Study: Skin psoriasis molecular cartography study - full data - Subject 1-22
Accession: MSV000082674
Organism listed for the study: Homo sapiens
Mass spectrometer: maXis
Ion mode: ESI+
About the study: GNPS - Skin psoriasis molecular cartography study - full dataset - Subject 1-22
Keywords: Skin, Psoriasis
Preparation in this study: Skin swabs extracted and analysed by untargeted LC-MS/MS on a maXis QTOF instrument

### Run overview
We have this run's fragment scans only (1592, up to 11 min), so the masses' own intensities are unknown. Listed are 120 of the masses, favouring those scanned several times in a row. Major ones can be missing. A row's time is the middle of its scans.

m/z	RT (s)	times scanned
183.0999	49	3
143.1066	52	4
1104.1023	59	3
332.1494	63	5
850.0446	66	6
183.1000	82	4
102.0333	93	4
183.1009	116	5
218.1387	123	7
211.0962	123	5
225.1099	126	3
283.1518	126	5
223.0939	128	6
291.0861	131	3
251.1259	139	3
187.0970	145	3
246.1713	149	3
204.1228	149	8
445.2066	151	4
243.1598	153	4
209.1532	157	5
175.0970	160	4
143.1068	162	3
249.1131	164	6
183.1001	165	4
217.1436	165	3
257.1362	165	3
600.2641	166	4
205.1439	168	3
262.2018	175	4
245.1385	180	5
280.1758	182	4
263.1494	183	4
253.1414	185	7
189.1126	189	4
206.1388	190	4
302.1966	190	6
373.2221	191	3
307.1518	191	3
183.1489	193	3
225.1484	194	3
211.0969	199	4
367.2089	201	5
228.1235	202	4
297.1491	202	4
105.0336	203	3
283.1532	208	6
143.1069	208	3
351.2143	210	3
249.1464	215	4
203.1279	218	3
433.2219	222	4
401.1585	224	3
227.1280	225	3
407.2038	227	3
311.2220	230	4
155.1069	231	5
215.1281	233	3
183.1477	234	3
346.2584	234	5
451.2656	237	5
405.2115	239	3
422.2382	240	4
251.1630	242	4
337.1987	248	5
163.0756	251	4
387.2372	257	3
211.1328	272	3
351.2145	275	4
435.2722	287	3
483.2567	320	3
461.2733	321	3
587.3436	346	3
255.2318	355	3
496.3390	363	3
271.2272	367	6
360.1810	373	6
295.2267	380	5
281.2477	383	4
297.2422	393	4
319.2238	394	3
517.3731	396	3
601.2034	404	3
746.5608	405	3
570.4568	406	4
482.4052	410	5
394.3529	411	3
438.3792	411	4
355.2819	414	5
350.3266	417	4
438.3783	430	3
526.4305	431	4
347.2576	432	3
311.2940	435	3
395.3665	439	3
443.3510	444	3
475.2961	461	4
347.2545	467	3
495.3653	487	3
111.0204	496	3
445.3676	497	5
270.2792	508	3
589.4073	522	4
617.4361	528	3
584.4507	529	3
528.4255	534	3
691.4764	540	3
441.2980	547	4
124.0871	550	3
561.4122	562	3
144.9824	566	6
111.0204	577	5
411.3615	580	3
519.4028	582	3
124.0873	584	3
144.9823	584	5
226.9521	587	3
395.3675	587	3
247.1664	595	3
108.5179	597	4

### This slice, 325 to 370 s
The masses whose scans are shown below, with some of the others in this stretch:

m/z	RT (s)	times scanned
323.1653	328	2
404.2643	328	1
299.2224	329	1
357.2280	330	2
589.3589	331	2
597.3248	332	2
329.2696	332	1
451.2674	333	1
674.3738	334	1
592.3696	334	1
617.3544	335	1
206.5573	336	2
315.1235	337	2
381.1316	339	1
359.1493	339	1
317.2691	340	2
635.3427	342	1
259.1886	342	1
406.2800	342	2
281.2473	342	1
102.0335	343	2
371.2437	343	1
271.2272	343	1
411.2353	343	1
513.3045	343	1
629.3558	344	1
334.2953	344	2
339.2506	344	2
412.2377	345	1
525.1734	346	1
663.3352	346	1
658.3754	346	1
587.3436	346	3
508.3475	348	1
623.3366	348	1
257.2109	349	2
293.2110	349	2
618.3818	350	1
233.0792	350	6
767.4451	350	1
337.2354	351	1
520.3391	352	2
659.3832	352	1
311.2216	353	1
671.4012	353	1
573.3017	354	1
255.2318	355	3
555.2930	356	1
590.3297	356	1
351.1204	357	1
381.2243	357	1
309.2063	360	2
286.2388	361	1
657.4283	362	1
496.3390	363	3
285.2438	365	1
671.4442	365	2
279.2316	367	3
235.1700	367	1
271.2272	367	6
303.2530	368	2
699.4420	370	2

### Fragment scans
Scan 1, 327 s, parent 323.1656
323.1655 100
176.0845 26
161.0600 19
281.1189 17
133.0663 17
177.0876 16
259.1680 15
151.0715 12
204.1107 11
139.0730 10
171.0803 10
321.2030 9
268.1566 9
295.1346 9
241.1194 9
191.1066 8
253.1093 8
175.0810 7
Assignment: Best ion formula, uncertain: C21H23O3+. This scan alone may not settle the call.

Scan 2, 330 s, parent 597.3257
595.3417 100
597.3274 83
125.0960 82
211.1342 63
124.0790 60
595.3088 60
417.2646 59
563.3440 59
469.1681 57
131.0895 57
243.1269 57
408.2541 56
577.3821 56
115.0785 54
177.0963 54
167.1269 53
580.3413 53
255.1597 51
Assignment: Best ion formula, uncertain: C29H50NaO11+. This scan alone may not settle the call.

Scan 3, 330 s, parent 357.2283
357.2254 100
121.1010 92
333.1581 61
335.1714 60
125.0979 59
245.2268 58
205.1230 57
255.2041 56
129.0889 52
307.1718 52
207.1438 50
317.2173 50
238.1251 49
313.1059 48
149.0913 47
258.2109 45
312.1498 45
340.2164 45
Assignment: Small ions: 149.0913 C5H13N2O3+, 121.1010 C9H13+.

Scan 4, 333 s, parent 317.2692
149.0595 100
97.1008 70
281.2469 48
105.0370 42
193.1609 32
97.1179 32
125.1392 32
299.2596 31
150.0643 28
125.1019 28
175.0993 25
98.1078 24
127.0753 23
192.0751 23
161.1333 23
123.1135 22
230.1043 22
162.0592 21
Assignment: Best ion formula, uncertain: C18H37O4+. Much of the strong signal is not assigned to this ion.

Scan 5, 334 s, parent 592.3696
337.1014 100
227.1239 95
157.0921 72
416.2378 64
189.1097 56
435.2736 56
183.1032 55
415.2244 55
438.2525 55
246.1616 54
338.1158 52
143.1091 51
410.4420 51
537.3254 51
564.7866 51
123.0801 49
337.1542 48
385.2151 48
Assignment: Best ion formula, uncertain: C29H54NO11+. This scan alone may not settle the call. Much of the strong signal is not assigned to this ion.

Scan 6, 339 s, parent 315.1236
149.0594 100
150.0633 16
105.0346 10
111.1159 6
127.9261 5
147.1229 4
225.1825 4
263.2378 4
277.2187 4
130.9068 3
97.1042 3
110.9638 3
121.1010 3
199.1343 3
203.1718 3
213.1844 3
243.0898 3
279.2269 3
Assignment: Best ion formula, uncertain: C18H19O5+. Estimated probability 0.57.
Structure candidates for C18H18O5 [M+H]+, most likely first:
  Diethylene glycol dibenzoate, O=C(OCCOCCOC(=O)c1ccccc1)c1ccccc1 0.43
  something else 0.57
Fragment ions:
  105.0346 = C7H5O+
  149.0594 = C9H9O2+

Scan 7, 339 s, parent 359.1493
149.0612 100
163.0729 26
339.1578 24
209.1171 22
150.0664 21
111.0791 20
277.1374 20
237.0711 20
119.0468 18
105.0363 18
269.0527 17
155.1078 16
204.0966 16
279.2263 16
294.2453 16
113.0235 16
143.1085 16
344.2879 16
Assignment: Ion C20H23O6+, likely [M+H]+ of C20H22O6; structure open. Much of the strong signal is not assigned to this ion.

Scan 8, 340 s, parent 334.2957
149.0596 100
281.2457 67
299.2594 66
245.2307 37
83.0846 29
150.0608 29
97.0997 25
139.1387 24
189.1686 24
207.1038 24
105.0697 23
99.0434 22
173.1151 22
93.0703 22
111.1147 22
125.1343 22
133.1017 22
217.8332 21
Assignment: Best ion formula, uncertain: C18H40NO4+. Much of the strong signal is not assigned to this ion.

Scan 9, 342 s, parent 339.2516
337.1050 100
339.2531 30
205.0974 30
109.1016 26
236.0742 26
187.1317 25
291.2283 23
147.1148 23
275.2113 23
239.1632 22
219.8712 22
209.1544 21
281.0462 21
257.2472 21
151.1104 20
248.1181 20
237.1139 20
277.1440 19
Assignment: Best ion formula, uncertain: C18H36NaO4+. This ion alone may not settle the call. Much of the strong signal is not assigned to this ion.

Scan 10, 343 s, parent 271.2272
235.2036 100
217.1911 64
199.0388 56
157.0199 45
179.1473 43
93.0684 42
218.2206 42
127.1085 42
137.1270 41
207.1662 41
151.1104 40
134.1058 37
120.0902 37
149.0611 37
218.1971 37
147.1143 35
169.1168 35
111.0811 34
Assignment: Composition C16H31O3+; not identified further. Much of the strong signal is not assigned to this ion.

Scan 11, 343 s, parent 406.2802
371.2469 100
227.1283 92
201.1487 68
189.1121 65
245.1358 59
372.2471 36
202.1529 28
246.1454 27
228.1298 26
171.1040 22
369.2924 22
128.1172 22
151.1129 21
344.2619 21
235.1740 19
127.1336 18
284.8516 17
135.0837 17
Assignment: Composition C20H40NO7+; not identified further. This scan alone may not settle the call. Much of the strong signal is not assigned to this ion.

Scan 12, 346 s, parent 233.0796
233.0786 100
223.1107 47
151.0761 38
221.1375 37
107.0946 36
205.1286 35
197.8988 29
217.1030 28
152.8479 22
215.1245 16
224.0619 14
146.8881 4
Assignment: Best ion formula, uncertain: C11H14NaO4+. This scan alone may not settle the call. Much of the strong signal is not assigned to this ion.

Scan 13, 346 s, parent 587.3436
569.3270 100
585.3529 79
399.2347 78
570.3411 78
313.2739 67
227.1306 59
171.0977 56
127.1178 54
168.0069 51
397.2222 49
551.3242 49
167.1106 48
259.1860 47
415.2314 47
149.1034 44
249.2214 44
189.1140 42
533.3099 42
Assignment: Best ion formula, uncertain: C30H51O11+. This scan alone may not settle the call.

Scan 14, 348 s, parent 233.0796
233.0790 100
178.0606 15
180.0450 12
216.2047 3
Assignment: Best ion formula, uncertain: C11H14NaO4+. This scan alone may not settle the call.

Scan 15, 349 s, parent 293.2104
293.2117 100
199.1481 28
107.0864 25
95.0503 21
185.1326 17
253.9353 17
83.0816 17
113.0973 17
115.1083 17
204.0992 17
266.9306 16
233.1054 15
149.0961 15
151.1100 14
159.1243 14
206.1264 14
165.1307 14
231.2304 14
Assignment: Composition C18H29O3+; not identified further.

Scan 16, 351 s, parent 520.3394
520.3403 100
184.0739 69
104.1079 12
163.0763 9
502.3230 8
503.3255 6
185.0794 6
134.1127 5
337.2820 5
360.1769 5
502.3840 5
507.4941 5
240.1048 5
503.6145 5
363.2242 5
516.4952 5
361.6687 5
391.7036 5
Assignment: LPC 18:2, C26H50NO7P, [M+H]+; lysophosphatidylcholine by its class-specific fragments. The chain is known only by its carbons and double bonds.
Fragment ions:
  104.1079 = C5H14NO+
  163.0763 = C10H11O2+
  184.0739 = C5H15NO4P+
  520.3403 = C26H51NO7P+ precursor

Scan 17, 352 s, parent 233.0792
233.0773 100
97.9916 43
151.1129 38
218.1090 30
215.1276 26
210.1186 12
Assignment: Best ion formula, uncertain: C11H14NaO4+. This scan alone may not settle the call. Much of the strong signal is not assigned to this ion.

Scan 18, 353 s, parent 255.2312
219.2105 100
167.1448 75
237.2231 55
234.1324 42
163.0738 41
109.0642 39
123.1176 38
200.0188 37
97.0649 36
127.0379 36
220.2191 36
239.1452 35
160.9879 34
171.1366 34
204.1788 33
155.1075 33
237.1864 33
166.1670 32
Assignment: Composition C16H31O2+; not identified further. Much of the strong signal is not assigned to this ion.

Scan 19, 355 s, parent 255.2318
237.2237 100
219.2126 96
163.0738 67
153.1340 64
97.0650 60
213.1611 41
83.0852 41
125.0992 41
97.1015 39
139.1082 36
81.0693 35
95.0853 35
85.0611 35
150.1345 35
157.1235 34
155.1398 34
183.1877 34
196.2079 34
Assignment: Small ions: 97.1015 C7H13+, 95.0853 C7H11+, 83.0852 C6H11+, 81.0693 C6H9+.

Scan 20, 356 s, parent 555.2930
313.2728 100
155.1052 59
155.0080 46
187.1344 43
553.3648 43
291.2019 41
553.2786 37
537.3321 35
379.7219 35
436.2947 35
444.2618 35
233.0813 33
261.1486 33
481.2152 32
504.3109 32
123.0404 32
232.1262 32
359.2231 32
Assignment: Best ion formula, uncertain: C25H48O11P+. This ion alone may not settle the call.

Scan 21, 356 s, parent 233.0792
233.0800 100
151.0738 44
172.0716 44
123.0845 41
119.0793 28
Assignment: Ion C11H14NaO4+, likely [M+Na]+ of C11H14O4; structure open. This scan alone may not settle the call. Estimated probability 0.71.
Structure candidates for C11H14O4 [M+Na]+, most likely first:
  COc1ccc(CCC(=O)O)cc1OC 0.20
  something else 0.80
Fragment ions:
  151.0738 = C7H12NaO2+ loss of C4H2O2
  233.0800 = C11H14NaO4+ precursor

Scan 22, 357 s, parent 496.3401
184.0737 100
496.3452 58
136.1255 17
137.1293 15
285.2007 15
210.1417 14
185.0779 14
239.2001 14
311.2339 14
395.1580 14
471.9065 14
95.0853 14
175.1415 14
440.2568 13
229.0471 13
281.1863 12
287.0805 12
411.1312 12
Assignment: Small ions: 95.0853 C7H11+.

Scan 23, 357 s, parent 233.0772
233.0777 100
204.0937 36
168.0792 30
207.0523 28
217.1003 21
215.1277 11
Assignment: Best ion formula, uncertain: C11H14NaO4+. This scan alone may not settle the call.

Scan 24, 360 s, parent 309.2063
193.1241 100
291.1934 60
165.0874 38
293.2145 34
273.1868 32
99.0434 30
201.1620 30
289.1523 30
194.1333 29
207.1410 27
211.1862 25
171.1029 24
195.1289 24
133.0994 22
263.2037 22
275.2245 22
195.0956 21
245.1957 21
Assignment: Best ion formula, uncertain: C18H29O4+.

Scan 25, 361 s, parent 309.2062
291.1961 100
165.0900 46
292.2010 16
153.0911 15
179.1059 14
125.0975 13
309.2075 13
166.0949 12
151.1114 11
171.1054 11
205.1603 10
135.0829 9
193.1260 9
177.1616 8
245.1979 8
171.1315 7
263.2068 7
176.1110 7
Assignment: Composition C18H29O4+; not identified further. Estimated probability 0.94.
Fragment ions:
  151.1114 = C10H15O+
  153.0911 = C9H13O2+
  165.0900 = C10H13O2+
  179.1059 = C11H15O2+
  291.1961 = C18H27O3+ loss of H2O
  309.2075 = C18H29O4+ precursor

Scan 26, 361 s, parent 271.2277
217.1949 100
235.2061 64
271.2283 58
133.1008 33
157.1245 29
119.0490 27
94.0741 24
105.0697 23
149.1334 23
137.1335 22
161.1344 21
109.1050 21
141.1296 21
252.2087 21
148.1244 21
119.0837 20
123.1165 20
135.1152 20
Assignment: Best ion formula, uncertain: C16H31O3+.

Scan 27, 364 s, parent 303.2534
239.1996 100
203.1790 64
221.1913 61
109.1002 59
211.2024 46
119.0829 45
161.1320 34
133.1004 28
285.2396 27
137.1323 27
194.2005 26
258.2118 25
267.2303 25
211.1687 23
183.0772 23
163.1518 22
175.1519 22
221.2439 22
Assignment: Composition C17H35O4+; not identified further. Much of the strong signal is not assigned to this ion.

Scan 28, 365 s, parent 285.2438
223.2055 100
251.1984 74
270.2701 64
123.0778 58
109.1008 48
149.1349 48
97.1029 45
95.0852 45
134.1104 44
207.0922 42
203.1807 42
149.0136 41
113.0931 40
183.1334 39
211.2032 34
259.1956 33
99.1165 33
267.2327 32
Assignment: Best ion formula, uncertain: C17H33O3+. Much of the strong signal is not assigned to this ion.

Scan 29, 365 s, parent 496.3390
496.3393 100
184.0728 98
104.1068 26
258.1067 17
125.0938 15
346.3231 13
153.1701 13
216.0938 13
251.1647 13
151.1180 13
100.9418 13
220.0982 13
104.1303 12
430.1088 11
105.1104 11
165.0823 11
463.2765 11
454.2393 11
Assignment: Level 3: LPC 16:0 | C24H50NO7P | [M+H]+.
Fragment ions:
  104.1068 = C5H14NO+
  184.0728 = C5H15NO4P+
  220.0982 = C12H14NO3+
  251.1647 = C15H23O3+
  496.3393 = C24H51NO7P+ precursor

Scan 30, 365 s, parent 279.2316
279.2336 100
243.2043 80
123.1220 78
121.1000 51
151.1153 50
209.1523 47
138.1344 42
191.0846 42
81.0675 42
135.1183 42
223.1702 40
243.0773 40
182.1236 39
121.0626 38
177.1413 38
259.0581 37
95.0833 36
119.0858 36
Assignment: Best ion formula, uncertain: C18H31O2+. Much of the strong signal is not assigned to this ion.

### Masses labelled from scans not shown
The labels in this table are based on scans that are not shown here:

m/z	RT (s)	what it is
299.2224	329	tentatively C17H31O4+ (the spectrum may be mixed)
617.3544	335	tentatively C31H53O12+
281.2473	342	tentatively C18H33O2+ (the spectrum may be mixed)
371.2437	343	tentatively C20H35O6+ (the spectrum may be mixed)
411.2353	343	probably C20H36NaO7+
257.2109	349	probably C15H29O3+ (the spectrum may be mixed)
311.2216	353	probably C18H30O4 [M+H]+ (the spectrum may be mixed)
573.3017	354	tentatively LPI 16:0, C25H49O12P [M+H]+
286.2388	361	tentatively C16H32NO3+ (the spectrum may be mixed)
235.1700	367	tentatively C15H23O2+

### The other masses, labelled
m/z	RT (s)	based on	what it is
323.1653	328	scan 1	tentatively C21H23O3+
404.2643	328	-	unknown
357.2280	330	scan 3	unknown
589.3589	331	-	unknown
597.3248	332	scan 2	tentatively C29H50NaO11+
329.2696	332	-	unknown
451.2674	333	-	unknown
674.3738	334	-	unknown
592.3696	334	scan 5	tentatively C29H54NO11+ (the spectrum may be mixed)
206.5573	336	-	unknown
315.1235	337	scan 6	tentatively C18H19O5+
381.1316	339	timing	probably [M+Na]+ of the molecule that gives 359.1493 (C20H22O6)
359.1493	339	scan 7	probably C20H22O6 [M+H]+ (the spectrum may be mixed)
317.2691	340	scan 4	tentatively C18H37O4+ (the spectrum may be mixed)
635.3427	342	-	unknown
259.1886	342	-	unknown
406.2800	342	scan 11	probably C20H40NO7+ (the spectrum may be mixed)
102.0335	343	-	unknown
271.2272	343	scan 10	probably C16H31O3+ (the spectrum may be mixed)
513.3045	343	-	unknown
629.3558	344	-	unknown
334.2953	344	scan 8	tentatively C18H40NO4+ (the spectrum may be mixed)
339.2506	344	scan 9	tentatively C18H36NaO4+ (the spectrum may be mixed)
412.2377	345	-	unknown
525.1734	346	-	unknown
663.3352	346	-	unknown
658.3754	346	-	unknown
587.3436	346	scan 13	tentatively C30H51O11+
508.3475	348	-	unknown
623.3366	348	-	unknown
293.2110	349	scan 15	probably C18H29O3+
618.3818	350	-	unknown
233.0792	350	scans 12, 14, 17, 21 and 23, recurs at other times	probably C11H14O4 [M+Na]+ (perhaps background, or a peak's tail)
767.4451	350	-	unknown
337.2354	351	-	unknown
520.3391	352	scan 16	LPC 18:2, C26H50NO7P [M+H]+
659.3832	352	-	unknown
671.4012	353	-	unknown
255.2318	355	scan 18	probably C16H31O2+ (the spectrum may be mixed)
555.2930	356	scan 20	tentatively C25H48O11P+
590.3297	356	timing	probably [M+NH4]+ of the molecule that gives 573.3017 (tentatively LPI 16:0)
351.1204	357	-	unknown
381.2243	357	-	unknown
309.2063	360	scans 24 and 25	tentatively C18H29O4+
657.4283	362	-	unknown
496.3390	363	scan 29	LPC 16:0, C24H50NO7P [M+H]+
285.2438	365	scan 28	tentatively C17H33O3+ (the spectrum may be mixed)
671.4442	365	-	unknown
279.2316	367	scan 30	tentatively C18H31O2+ (the spectrum may be mixed)
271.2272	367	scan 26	tentatively C16H31O3+
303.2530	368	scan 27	probably C17H35O4+ (the spectrum may be mixed)
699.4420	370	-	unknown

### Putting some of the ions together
- At 339 s, 2 masses probably come from one molecule, C20H22O6: 359.1493 [M+H]+ and 381.1316 [M+Na]+.
- At 354 s, 2 masses probably come from one molecule, tentatively LPI 16:0 (C25H49O12P): 573.3017 [M+H]+ and 590.3297 [M+NH4]+.